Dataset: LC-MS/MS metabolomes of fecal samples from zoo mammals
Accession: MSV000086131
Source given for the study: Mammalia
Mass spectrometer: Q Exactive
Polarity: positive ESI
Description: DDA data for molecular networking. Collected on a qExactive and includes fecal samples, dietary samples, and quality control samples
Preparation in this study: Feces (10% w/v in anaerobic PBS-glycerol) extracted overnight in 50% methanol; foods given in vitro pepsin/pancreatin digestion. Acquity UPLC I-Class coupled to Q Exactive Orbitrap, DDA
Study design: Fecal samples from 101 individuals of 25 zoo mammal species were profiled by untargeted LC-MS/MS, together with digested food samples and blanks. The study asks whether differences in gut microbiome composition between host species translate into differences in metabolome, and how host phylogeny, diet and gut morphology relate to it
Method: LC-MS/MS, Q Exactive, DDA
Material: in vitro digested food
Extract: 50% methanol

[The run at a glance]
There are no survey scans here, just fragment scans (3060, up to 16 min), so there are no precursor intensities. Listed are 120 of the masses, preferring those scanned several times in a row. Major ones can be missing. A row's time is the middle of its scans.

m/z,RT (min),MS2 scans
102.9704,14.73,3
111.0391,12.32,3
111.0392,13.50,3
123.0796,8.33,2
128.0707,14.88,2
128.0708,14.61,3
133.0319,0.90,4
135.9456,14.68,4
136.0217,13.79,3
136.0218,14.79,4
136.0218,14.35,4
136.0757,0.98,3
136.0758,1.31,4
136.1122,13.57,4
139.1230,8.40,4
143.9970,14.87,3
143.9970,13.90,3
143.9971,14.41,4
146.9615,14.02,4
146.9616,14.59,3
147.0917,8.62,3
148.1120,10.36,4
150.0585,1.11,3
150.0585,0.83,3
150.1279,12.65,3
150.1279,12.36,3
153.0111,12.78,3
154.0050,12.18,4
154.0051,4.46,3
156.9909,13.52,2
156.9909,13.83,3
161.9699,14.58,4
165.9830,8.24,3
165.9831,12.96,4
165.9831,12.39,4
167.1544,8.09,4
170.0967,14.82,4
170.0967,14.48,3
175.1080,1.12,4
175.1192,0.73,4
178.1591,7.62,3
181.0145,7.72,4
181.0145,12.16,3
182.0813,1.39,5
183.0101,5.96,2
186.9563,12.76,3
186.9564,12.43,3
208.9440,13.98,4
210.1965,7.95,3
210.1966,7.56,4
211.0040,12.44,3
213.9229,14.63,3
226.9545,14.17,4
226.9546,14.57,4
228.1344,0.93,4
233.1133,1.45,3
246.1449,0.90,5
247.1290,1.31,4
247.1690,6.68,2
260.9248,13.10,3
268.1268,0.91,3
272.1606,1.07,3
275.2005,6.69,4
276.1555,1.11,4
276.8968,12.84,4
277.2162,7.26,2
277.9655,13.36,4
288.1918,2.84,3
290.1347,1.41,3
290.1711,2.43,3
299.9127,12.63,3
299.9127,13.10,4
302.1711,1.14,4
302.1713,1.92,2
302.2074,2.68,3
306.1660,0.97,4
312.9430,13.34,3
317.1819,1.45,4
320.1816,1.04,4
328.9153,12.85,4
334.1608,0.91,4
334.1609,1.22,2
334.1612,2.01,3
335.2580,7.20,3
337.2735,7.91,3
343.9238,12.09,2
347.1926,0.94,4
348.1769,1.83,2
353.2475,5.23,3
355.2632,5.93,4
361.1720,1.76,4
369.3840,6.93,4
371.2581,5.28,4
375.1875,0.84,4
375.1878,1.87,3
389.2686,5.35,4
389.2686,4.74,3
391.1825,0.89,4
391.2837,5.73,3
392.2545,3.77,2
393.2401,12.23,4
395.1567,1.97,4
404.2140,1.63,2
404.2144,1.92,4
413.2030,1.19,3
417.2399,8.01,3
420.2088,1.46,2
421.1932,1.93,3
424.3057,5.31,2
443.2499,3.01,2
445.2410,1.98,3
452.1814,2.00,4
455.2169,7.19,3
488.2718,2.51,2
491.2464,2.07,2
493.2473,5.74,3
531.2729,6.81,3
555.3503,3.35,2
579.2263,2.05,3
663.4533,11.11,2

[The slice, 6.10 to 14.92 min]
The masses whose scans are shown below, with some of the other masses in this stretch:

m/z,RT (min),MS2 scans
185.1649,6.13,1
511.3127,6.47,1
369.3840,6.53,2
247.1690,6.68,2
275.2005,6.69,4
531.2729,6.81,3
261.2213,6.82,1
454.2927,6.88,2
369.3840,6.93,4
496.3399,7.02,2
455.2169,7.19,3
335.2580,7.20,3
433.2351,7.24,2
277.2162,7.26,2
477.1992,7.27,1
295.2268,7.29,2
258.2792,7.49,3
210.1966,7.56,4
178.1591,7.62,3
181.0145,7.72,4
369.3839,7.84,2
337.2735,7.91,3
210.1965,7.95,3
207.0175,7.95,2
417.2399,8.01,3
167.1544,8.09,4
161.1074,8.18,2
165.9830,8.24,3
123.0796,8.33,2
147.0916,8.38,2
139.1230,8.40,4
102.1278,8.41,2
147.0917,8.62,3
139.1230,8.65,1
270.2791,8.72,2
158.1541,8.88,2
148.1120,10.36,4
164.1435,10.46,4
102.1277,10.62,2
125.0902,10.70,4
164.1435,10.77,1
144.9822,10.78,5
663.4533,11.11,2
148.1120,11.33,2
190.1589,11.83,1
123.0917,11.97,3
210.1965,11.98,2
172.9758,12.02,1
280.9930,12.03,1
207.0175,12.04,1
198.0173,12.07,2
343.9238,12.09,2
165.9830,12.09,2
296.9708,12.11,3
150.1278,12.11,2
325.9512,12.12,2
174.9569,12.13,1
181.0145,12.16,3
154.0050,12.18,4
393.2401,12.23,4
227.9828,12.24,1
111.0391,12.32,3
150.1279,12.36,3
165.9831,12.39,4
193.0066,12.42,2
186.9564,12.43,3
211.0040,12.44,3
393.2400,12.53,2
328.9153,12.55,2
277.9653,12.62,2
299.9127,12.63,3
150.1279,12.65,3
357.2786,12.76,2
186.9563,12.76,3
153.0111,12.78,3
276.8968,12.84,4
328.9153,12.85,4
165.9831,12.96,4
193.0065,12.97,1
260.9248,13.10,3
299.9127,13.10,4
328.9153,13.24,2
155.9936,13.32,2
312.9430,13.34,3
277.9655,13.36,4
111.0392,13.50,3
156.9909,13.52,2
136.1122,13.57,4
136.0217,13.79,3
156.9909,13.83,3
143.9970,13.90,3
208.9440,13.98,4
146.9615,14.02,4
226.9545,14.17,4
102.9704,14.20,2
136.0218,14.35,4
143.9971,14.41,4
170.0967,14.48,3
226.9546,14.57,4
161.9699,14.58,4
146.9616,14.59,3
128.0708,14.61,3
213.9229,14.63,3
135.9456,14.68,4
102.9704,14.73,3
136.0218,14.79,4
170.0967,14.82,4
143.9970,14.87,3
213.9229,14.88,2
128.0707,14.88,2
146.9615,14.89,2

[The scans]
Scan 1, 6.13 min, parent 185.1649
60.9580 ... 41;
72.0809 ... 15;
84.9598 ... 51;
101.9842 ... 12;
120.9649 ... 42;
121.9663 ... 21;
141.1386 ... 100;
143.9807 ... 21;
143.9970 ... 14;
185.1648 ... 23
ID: Tentative composition C10H21N2O+. The call may need more than this one scan. Much of the strong signal is not assigned to this ion.

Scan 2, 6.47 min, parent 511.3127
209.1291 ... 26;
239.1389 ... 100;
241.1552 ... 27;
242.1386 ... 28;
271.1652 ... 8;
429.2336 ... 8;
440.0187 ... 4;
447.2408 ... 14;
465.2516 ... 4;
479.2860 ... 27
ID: Losses from the precursor: CH4O to 479.2860. Candidate ion formulas, none certain: C25H43N4O7+, score 0.18.

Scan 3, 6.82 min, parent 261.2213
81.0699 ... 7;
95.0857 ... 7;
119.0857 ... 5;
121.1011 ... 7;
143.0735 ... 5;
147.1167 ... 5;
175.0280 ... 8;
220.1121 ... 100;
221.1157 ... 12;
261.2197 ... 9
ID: Composition C18H29O+; not identified further. Much of the strong signal is not assigned to this ion.

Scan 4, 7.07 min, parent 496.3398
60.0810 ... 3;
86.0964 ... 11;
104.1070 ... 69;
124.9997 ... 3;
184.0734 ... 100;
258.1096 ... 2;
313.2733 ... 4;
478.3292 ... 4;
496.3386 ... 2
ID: Level 3: LPC 16:0 | C24H50NO7P | [M+H]+. Branching and the place of the chain on the backbone are not determined.
Peaks: m/z 86.0964 C5H12N+; m/z 104.1070 C5H14NO+; m/z 184.0734 C5H15NO4P+; m/z 478.3292 C24H49NO6P+ (H2O lost); m/z 496.3386 C24H51NO7P+ precursor

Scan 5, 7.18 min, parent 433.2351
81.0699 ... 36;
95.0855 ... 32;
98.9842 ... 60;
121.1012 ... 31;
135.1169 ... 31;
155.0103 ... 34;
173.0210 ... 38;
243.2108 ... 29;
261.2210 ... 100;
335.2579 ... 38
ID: Ion C21H38O7P+, likely [M+H]+ of C21H37O7P; structure open. (p = 0.91). Class: Glycerophospholipids.
Peaks: m/z 81.0699 C6H9+; m/z 95.0855 C7H11+; m/z 98.9842 H4O4P+; m/z 121.1012 C9H13+; m/z 135.1169 C10H15+; m/z 155.0103 C3H8O5P+; m/z 173.0210 C3H10O6P+; m/z 243.2108 C18H27+; m/z 261.2210 C18H29O+; m/z 335.2579 C21H35O3+ (H3PO4 lost)

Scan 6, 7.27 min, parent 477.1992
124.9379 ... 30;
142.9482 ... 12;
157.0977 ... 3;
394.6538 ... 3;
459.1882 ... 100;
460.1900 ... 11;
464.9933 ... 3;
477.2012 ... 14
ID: Comes out with scan 5, and the two masses fit one molecule, C21H37O7P, as [M+H]+ there and [M+2Na-H]+ here. From this scan alone: Losses from the precursor: H2O to 459.1882.

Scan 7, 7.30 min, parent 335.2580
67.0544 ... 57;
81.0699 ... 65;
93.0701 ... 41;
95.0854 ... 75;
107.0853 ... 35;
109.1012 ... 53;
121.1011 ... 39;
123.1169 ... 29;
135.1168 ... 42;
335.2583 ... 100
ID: Composition C21H35O3+; not identified further. (p = 1.00).
Peaks: m/z 67.0544 C5H7+; m/z 81.0699 C6H9+; m/z 93.0701 C7H9+; m/z 95.0854 C7H11+; m/z 107.0853 C8H11+; m/z 109.1012 C8H13+; m/z 121.1011 C9H13+; m/z 123.1169 C9H15+; m/z 135.1168 C10H15+; m/z 335.2583 C21H35O3+ precursor

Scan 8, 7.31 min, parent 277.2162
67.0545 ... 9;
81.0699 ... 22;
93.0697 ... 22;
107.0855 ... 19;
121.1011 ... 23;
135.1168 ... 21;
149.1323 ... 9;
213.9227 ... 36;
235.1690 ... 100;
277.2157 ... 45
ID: Composition C18H29O2+; not identified further. (p = 1.00).
Peaks: m/z 67.0545 C5H7+; m/z 81.0699 C6H9+; m/z 93.0697 C7H9+; m/z 107.0855 C8H11+; m/z 121.1011 C9H13+; m/z 135.1168 C10H15+; m/z 149.1323 C11H17+; m/z 235.1690 C15H23O2+ (C3H6 lost); m/z 277.2157 C18H29O2+ precursor

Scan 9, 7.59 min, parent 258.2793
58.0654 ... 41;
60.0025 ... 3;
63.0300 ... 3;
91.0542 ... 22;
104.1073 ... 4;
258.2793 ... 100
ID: Composition C16H36NO+; not identified further. (p = 0.98).
Peaks: m/z 58.0654 C3H8N+; m/z 104.1073 C5H14NO+; m/z 258.2793 C16H36NO+ precursor

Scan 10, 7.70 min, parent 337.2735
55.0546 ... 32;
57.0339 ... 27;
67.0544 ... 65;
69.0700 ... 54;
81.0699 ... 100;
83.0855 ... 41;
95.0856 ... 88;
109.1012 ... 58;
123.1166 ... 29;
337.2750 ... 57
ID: Composition C21H37O3+; not identified further. (p = 1.00).
Peaks: m/z 55.0546 C4H7+; m/z 57.0339 C3H5O+; m/z 67.0544 C5H7+; m/z 69.0700 C5H9+; m/z 81.0699 C6H9+; m/z 83.0855 C6H11+; m/z 95.0856 C7H11+; m/z 109.1012 C8H13+; m/z 123.1166 C9H15+; m/z 337.2750 C21H37O3+ precursor

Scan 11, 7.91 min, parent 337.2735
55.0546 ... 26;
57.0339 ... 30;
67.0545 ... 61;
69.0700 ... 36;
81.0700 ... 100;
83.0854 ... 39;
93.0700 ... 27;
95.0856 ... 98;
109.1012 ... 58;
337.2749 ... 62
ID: Composition C21H37O3+; not identified further. (p = 1.00).
Peaks: m/z 55.0546 C4H7+; m/z 57.0339 C3H5O+; m/z 67.0545 C5H7+; m/z 69.0700 C5H9+; m/z 81.0700 C6H9+; m/z 83.0854 C6H11+; m/z 93.0700 C7H9+; m/z 95.0856 C7H11+; m/z 109.1012 C8H13+; m/z 337.2749 C21H37O3+ precursor

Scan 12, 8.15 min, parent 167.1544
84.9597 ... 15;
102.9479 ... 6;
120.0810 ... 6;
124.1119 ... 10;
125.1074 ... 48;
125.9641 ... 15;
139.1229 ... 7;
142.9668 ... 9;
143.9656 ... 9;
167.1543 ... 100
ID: Composition C10H19N2+; not identified further. (p = 0.92).
Peaks: m/z 124.1119 C8H14N+ (C2H5N lost); m/z 125.1074 C7H13N2+ (C3H6 lost); m/z 139.1229 C8H15N2+ (C2H4 lost); m/z 167.1543 C10H19N2+ precursor

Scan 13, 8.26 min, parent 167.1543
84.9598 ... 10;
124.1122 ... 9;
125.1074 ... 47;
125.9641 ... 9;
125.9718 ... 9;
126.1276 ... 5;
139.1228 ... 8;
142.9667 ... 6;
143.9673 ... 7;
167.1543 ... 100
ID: Composition C10H19N2+; not identified further. (p = 0.92).
Peaks: m/z 124.1122 C8H14N+ (C2H5N lost); m/z 125.1074 C7H13N2+ (C3H6 lost); m/z 126.1276 C8H16N+ (C2H3N lost); m/z 139.1228 C8H15N2+ (C2H4 lost); m/z 167.1543 C10H19N2+ precursor

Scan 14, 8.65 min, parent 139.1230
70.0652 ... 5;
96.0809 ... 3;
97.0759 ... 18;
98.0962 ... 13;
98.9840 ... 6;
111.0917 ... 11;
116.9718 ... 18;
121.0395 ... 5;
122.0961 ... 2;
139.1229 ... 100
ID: Composition C8H15N2+; not identified further. (p = 0.93).
Peaks: m/z 70.0652 C4H8N+ (C4H7N lost); m/z 96.0809 C6H10N+ (C2H5N lost); m/z 97.0759 C5H9N2+ (C3H6 lost); m/z 98.0962 C6H12N+ (C2H3N lost); m/z 111.0917 C6H11N2+ (C2H4 lost); m/z 122.0961 C8H12N+ (NH3 lost); m/z 139.1229 C8H15N2+ precursor

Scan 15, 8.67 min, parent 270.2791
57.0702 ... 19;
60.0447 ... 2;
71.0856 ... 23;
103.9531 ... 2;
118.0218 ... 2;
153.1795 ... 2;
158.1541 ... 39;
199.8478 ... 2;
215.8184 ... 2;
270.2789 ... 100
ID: Ion C17H36NO+, likely [M+H]+ of C17H35NO; structure open. (p = 0.97).
Peaks: m/z 57.0702 C4H9+; m/z 60.0447 C2H6NO+; m/z 71.0856 C5H11+; m/z 158.1541 C9H20NO+; m/z 270.2789 C17H36NO+ precursor
Ranked candidates for C17H35NO [M+H]+: N,N-bis(2-ethylhexyl)formamide, CCCCC(CC)CN(C=O)CC(CC)CCCC: 0.28; N,N-dioctylformamide, CCCCCCCCN(C=O)CCCCCCCC: 0.06; N-octylnonanamide, CCCCCCCCNC(=O)CCCCCCCC: 0.04; something else: 0.62

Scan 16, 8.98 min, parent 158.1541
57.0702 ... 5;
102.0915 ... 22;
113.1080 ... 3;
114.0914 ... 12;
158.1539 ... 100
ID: Ion C9H20NO+, likely [M+H]+ of C9H19NO; structure open. (p = 0.90).
Peaks: m/z 57.0702 C4H9+; m/z 102.0915 C5H12NO+ (C4H8 lost); m/z 114.0914 C6H12NO+ (C3H8 lost); m/z 158.1539 C9H20NO+ precursor

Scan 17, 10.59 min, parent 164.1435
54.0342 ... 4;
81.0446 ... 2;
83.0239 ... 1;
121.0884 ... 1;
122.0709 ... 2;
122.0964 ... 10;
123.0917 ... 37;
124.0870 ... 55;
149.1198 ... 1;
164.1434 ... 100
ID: Tentative composition C11H18N+. This scan alone may not settle the call.

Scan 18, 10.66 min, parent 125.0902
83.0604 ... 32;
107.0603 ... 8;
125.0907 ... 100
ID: Composition C6H10N3+; not identified further. The selected precursor is its M+1 isotope peak. (p = 0.92)

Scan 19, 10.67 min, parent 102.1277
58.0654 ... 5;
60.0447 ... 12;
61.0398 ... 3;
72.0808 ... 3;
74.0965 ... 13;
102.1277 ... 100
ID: Likely Triethylamine, CCN(CC)CC (C6H15N, [M+H]+). (p = 0.82). Class: Organonitrogen compounds.
Peaks: m/z 58.0654 C3H8N+ (C3H8 lost); m/z 72.0808 C4H10N+ (C2H6 lost); m/z 74.0965 C4H12N+ (C2H4 lost); m/z 102.1277 C6H16N+ precursor
Ranked candidates for C6H15N [M+H]+: Triethylamine, CCN(CC)CC: 0.82; something else: 0.18

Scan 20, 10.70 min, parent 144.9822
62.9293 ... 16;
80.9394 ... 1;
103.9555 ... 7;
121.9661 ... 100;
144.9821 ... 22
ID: Reads as inorganic or metal-containing ion. (p = 0.80)

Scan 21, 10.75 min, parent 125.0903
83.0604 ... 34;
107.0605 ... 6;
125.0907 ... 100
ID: Composition C6H10N3+; not identified further. The selected precursor is its M+1 isotope peak. (p = 0.94)

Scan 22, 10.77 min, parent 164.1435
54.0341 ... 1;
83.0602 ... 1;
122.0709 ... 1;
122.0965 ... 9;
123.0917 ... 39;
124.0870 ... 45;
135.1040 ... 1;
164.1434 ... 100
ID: Tentative composition C11H18N+. This scan alone may not settle the call.

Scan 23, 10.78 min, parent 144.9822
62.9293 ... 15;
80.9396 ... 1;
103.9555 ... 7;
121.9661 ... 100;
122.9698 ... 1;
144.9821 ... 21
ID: Reads as inorganic or metal-containing ion. (p = 0.80)

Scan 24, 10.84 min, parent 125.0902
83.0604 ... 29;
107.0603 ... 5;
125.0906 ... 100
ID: Composition C6H10N3+; not identified further. The selected precursor is its M+1 isotope peak. (p = 0.93)

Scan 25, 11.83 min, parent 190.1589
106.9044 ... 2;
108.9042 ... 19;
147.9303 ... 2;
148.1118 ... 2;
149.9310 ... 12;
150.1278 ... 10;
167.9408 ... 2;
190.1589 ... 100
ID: Losses from the precursor: C3H6 to 148.1118. By mass alone: 150.1278 C10H16N+, 148.1118 C10H14N+.

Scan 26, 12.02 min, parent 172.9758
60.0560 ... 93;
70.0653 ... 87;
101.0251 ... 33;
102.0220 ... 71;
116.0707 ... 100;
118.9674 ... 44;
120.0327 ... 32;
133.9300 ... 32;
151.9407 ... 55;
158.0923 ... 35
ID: Not annotated.

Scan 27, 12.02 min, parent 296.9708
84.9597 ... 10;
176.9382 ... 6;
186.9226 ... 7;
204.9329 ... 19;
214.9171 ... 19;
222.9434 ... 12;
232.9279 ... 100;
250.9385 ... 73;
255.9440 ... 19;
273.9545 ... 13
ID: Reads as inorganic or metal-containing ion. (p = 0.80)

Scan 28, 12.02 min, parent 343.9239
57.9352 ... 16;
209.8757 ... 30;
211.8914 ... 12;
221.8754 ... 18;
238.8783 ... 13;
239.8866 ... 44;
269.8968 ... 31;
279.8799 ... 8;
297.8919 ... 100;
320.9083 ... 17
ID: Reads as inorganic or metal-containing ion. (p = 0.80)

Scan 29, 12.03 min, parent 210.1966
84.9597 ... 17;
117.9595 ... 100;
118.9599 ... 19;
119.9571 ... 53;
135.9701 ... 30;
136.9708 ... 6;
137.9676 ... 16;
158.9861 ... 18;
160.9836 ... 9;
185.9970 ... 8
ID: Tentative composition C12H24N3+. This scan alone may not settle the call. Much of the strong signal is not assigned to this ion.

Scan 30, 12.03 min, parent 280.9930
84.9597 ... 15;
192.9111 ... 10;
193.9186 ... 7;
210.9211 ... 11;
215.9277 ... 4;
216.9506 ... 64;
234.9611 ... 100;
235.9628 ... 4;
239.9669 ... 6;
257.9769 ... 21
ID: Reads as inorganic or metal-containing ion. (p = 0.80)

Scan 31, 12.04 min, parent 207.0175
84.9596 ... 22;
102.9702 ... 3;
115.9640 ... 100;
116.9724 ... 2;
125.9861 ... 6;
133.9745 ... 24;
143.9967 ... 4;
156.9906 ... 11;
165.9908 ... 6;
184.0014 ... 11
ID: Reads as inorganic or metal-containing ion. (p = 0.80)

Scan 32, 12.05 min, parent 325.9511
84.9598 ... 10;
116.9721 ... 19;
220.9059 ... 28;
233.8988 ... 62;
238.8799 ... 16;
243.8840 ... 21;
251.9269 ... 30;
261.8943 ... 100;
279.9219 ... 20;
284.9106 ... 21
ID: Reads as inorganic or metal-containing ion. (p = 0.80)

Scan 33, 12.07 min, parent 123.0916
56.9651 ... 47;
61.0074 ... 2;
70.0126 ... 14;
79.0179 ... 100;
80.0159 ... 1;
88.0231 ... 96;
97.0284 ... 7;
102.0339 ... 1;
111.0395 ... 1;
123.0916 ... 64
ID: Composition C7H11N2+; not identified further. This scan alone may not settle the call. Much of the strong signal is not assigned to this ion.

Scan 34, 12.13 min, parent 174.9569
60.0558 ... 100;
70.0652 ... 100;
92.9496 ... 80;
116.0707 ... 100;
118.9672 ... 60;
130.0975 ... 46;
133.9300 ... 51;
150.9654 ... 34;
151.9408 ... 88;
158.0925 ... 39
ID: Unassigned.

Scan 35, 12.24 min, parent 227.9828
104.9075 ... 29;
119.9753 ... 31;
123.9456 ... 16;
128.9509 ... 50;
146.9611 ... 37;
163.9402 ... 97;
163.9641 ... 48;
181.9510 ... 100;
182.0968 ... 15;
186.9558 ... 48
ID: Reads as inorganic or metal-containing ion. (p = 0.80)

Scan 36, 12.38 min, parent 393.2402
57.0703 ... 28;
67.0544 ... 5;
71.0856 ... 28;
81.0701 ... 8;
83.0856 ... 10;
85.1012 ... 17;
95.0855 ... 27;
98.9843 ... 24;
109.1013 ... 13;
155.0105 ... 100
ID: Composition C19H38O6P+; not identified further. (p = 1.00). Class: Glycerophospholipids.
Peaks: m/z 57.0703 C4H9+; m/z 67.0544 C5H7+; m/z 71.0856 C5H11+; m/z 81.0701 C6H9+; m/z 83.0856 C6H11+; m/z 85.1012 C6H13+; m/z 95.0855 C7H11+; m/z 98.9843 H4O4P+; m/z 109.1013 C8H13+; m/z 155.0105 C3H8O5P+

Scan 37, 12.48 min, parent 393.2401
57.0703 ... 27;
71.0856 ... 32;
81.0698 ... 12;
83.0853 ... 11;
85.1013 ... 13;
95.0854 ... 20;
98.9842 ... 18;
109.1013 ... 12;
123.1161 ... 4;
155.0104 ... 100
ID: Composition C19H38O6P+; not identified further. (p = 1.00). Class: Glycerophospholipids.
Peaks: m/z 57.0703 C4H9+; m/z 71.0856 C5H11+; m/z 81.0698 C6H9+; m/z 83.0853 C6H11+; m/z 85.1013 C6H13+; m/z 95.0854 C7H11+; m/z 98.9842 H4O4P+; m/z 109.1013 C8H13+; m/z 123.1161 C9H15+; m/z 155.0104 C3H8O5P+

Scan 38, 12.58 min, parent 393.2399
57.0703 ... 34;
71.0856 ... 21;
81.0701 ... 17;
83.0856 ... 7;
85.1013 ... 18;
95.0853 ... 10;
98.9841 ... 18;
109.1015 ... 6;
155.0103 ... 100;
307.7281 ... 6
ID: Composition C19H38O6P+; not identified further. (p = 1.00). Class: Glycerophospholipids.
Peaks: m/z 57.0703 C4H9+; m/z 71.0856 C5H11+; m/z 81.0701 C6H9+; m/z 83.0856 C6H11+; m/z 85.1013 C6H13+; m/z 95.0853 C7H11+; m/z 98.9841 H4O4P+; m/z 109.1015 C8H13+; m/z 155.0103 C3H8O5P+

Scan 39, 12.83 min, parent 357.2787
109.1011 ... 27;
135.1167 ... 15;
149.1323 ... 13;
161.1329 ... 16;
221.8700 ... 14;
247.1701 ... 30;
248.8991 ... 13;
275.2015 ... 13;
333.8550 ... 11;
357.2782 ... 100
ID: Composition C24H37O2+; not identified further. (p = 0.93).
Peaks: m/z 109.1011 C8H13+; m/z 135.1167 C10H15+; m/z 149.1323 C11H17+; m/z 161.1329 C12H17+; m/z 247.1701 C16H23O2+; m/z 275.2015 C18H27O2+ (C6H10 lost); m/z 357.2782 C24H37O2+ precursor

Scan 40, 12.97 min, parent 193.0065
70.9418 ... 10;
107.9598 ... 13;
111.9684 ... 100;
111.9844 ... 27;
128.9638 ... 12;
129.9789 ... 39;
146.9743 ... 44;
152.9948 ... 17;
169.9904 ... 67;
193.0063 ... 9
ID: Reads as inorganic or metal-containing ion. (p = 0.80)

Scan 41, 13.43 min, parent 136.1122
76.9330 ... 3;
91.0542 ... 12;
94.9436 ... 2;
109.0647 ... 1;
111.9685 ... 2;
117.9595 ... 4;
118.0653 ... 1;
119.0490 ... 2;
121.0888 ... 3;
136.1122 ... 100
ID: Composition C9H14N+; not identified further. (p = 0.99). Class: Benzene and substituted derivatives.
Peaks: m/z 91.0542 C7H7+ (C2H7N lost); m/z 121.0888 C8H11N+•; m/z 136.1122 C9H14N+ precursor

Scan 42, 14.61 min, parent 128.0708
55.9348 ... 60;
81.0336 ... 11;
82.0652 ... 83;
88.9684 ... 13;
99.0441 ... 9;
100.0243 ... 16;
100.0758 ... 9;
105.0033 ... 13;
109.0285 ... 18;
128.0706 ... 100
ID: Composition C6H10NO2+; not identified further. (p = 0.98).
Peaks: m/z 81.0336 C5H5O+ (CH5NO lost); m/z 82.0652 C5H8N+ (CH2O2 lost); m/z 99.0441 C5H7O2+ (CH3N lost); m/z 100.0758 C5H10NO+ (CO lost); m/z 128.0706 C6H10NO2+ precursor

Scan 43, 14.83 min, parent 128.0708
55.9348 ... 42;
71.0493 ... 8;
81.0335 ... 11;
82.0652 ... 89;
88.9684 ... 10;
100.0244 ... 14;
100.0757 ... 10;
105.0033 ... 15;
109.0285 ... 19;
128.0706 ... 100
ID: Composition C6H10NO2+; not identified further. (p = 0.98).
Peaks: m/z 71.0493 C4H7O+ (C2H3NO lost); m/z 81.0335 C5H5O+ (CH5NO lost); m/z 82.0652 C5H8N+ (CH2O2 lost); m/z 100.0757 C5H10NO+ (CO lost); m/z 128.0706 C6H10NO2+ precursor

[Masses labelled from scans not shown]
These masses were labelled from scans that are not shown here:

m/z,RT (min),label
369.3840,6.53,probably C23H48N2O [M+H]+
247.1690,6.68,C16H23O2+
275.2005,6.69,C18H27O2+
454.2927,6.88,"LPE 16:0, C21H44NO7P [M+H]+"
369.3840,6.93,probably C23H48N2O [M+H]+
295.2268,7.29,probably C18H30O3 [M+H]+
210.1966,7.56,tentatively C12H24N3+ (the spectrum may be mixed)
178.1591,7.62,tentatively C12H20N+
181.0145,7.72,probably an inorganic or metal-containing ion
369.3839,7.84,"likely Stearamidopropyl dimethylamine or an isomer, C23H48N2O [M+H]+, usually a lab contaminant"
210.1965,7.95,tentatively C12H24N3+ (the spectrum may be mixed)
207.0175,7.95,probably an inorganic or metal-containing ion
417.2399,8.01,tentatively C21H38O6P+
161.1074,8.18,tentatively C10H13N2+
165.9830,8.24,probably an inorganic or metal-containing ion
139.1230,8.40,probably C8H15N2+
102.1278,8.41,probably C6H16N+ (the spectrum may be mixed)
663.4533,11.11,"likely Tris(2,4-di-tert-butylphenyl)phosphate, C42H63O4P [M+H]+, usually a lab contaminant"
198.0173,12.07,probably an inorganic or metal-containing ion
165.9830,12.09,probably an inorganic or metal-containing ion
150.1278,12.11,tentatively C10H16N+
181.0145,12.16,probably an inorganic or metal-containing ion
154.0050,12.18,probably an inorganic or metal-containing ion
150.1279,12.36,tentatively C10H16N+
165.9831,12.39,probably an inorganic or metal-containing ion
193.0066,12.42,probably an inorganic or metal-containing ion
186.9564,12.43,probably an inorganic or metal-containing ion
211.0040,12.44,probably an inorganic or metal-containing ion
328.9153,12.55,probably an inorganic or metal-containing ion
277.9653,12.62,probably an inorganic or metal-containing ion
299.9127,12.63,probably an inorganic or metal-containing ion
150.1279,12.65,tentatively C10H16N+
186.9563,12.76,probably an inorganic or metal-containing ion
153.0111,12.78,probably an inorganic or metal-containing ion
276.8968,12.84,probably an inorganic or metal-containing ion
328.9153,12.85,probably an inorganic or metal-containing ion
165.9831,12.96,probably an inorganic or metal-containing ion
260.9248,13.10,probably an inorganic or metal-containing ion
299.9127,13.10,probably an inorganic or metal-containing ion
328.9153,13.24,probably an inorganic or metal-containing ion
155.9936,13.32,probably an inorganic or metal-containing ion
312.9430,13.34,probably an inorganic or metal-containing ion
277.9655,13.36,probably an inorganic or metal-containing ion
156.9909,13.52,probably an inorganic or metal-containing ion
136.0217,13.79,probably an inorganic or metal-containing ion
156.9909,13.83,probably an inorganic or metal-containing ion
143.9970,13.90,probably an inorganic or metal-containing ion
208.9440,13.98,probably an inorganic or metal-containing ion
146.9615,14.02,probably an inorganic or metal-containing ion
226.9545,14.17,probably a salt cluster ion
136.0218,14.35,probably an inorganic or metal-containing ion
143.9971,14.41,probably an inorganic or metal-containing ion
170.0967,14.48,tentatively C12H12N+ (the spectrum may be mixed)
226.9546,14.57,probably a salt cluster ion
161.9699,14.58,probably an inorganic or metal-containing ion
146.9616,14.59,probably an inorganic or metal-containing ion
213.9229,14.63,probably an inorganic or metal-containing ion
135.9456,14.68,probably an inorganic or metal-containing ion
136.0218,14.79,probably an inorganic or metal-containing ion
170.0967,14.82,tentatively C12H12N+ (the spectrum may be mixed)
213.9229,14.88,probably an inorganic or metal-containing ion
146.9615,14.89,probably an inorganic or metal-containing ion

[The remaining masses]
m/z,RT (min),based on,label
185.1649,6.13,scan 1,tentatively C10H21N2O+ (the spectrum may be mixed)
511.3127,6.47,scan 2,unlabelled
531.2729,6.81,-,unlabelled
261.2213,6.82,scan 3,probably C18H29O+ (the spectrum may be mixed)
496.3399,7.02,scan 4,"LPC 16:0, C24H50NO7P [M+H]+"
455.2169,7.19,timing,probably [M+Na]+ of the molecule that gives 433.2351 (C21H37O7P)
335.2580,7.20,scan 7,C21H35O3+
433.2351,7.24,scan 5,probably C21H37O7P [M+H]+
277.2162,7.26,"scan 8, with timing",probably [M+H-H2O]+ of the molecule that gives 295.2268 (C18H30O3)
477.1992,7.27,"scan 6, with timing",probably [M+2Na-H]+ of the molecule that gives 433.2351 (C21H37O7P)
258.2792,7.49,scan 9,C16H36NO+
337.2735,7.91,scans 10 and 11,C21H37O3+
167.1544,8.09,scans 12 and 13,C10H19N2+
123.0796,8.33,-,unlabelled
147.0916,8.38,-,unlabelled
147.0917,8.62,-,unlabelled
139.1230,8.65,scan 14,C8H15N2+
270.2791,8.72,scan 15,probably C17H35NO [M+H]+
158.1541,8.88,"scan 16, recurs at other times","probably C9H19NO [M+H]+ (perhaps background, or a peak's tail)"
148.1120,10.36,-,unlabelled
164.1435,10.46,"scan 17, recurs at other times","tentatively C11H18N+ (perhaps background, or a peak's tail)"
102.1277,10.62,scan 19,"likely Triethylamine, C6H15N [M+H]+, usually a lab contaminant"
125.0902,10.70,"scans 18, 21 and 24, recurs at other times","perhaps an isotope peak of C6H10N3+ (perhaps background, or a peak's tail)"
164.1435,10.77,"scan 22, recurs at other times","tentatively C11H18N+ (perhaps background, or a peak's tail)"
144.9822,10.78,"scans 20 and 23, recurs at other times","probably an inorganic or metal-containing ion (perhaps background, or a peak's tail)"
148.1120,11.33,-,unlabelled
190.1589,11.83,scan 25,unlabelled
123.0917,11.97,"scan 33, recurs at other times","probably C7H11N2+ (the spectrum may be mixed) (perhaps background, or a peak's tail)"
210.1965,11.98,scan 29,tentatively C12H24N3+ (the spectrum may be mixed)
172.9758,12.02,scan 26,unlabelled
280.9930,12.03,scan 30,probably an inorganic or metal-containing ion
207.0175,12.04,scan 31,probably an inorganic or metal-containing ion
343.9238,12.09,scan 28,probably an inorganic or metal-containing ion
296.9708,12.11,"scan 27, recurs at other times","probably an inorganic or metal-containing ion (perhaps background, or a peak's tail)"
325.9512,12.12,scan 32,probably an inorganic or metal-containing ion
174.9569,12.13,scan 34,unlabelled
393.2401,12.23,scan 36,C19H38O6P+
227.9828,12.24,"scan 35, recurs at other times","probably an inorganic or metal-containing ion (perhaps background, or a peak's tail)"
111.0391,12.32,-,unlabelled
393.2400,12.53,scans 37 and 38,C19H38O6P+
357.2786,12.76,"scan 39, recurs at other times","C24H37O2+ (perhaps background, or a peak's tail)"
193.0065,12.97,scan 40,probably an inorganic or metal-containing ion
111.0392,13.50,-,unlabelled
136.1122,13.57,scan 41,C9H14N+
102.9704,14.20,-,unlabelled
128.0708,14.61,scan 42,C6H10NO2+
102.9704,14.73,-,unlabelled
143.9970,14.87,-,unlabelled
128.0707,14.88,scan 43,C6H10NO2+

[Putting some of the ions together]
- At 7.24 min, 3 masses probably come from one molecule, C21H37O7P: 433.2351 [M+H]+, 455.2169 [M+Na]+ and 477.1992 [M+2Na-H]+.
- At 7.29 min, 2 masses probably come from one molecule, C18H30O3: 295.2268 [M+H]+ and 277.2162 [M+H-H2O]+.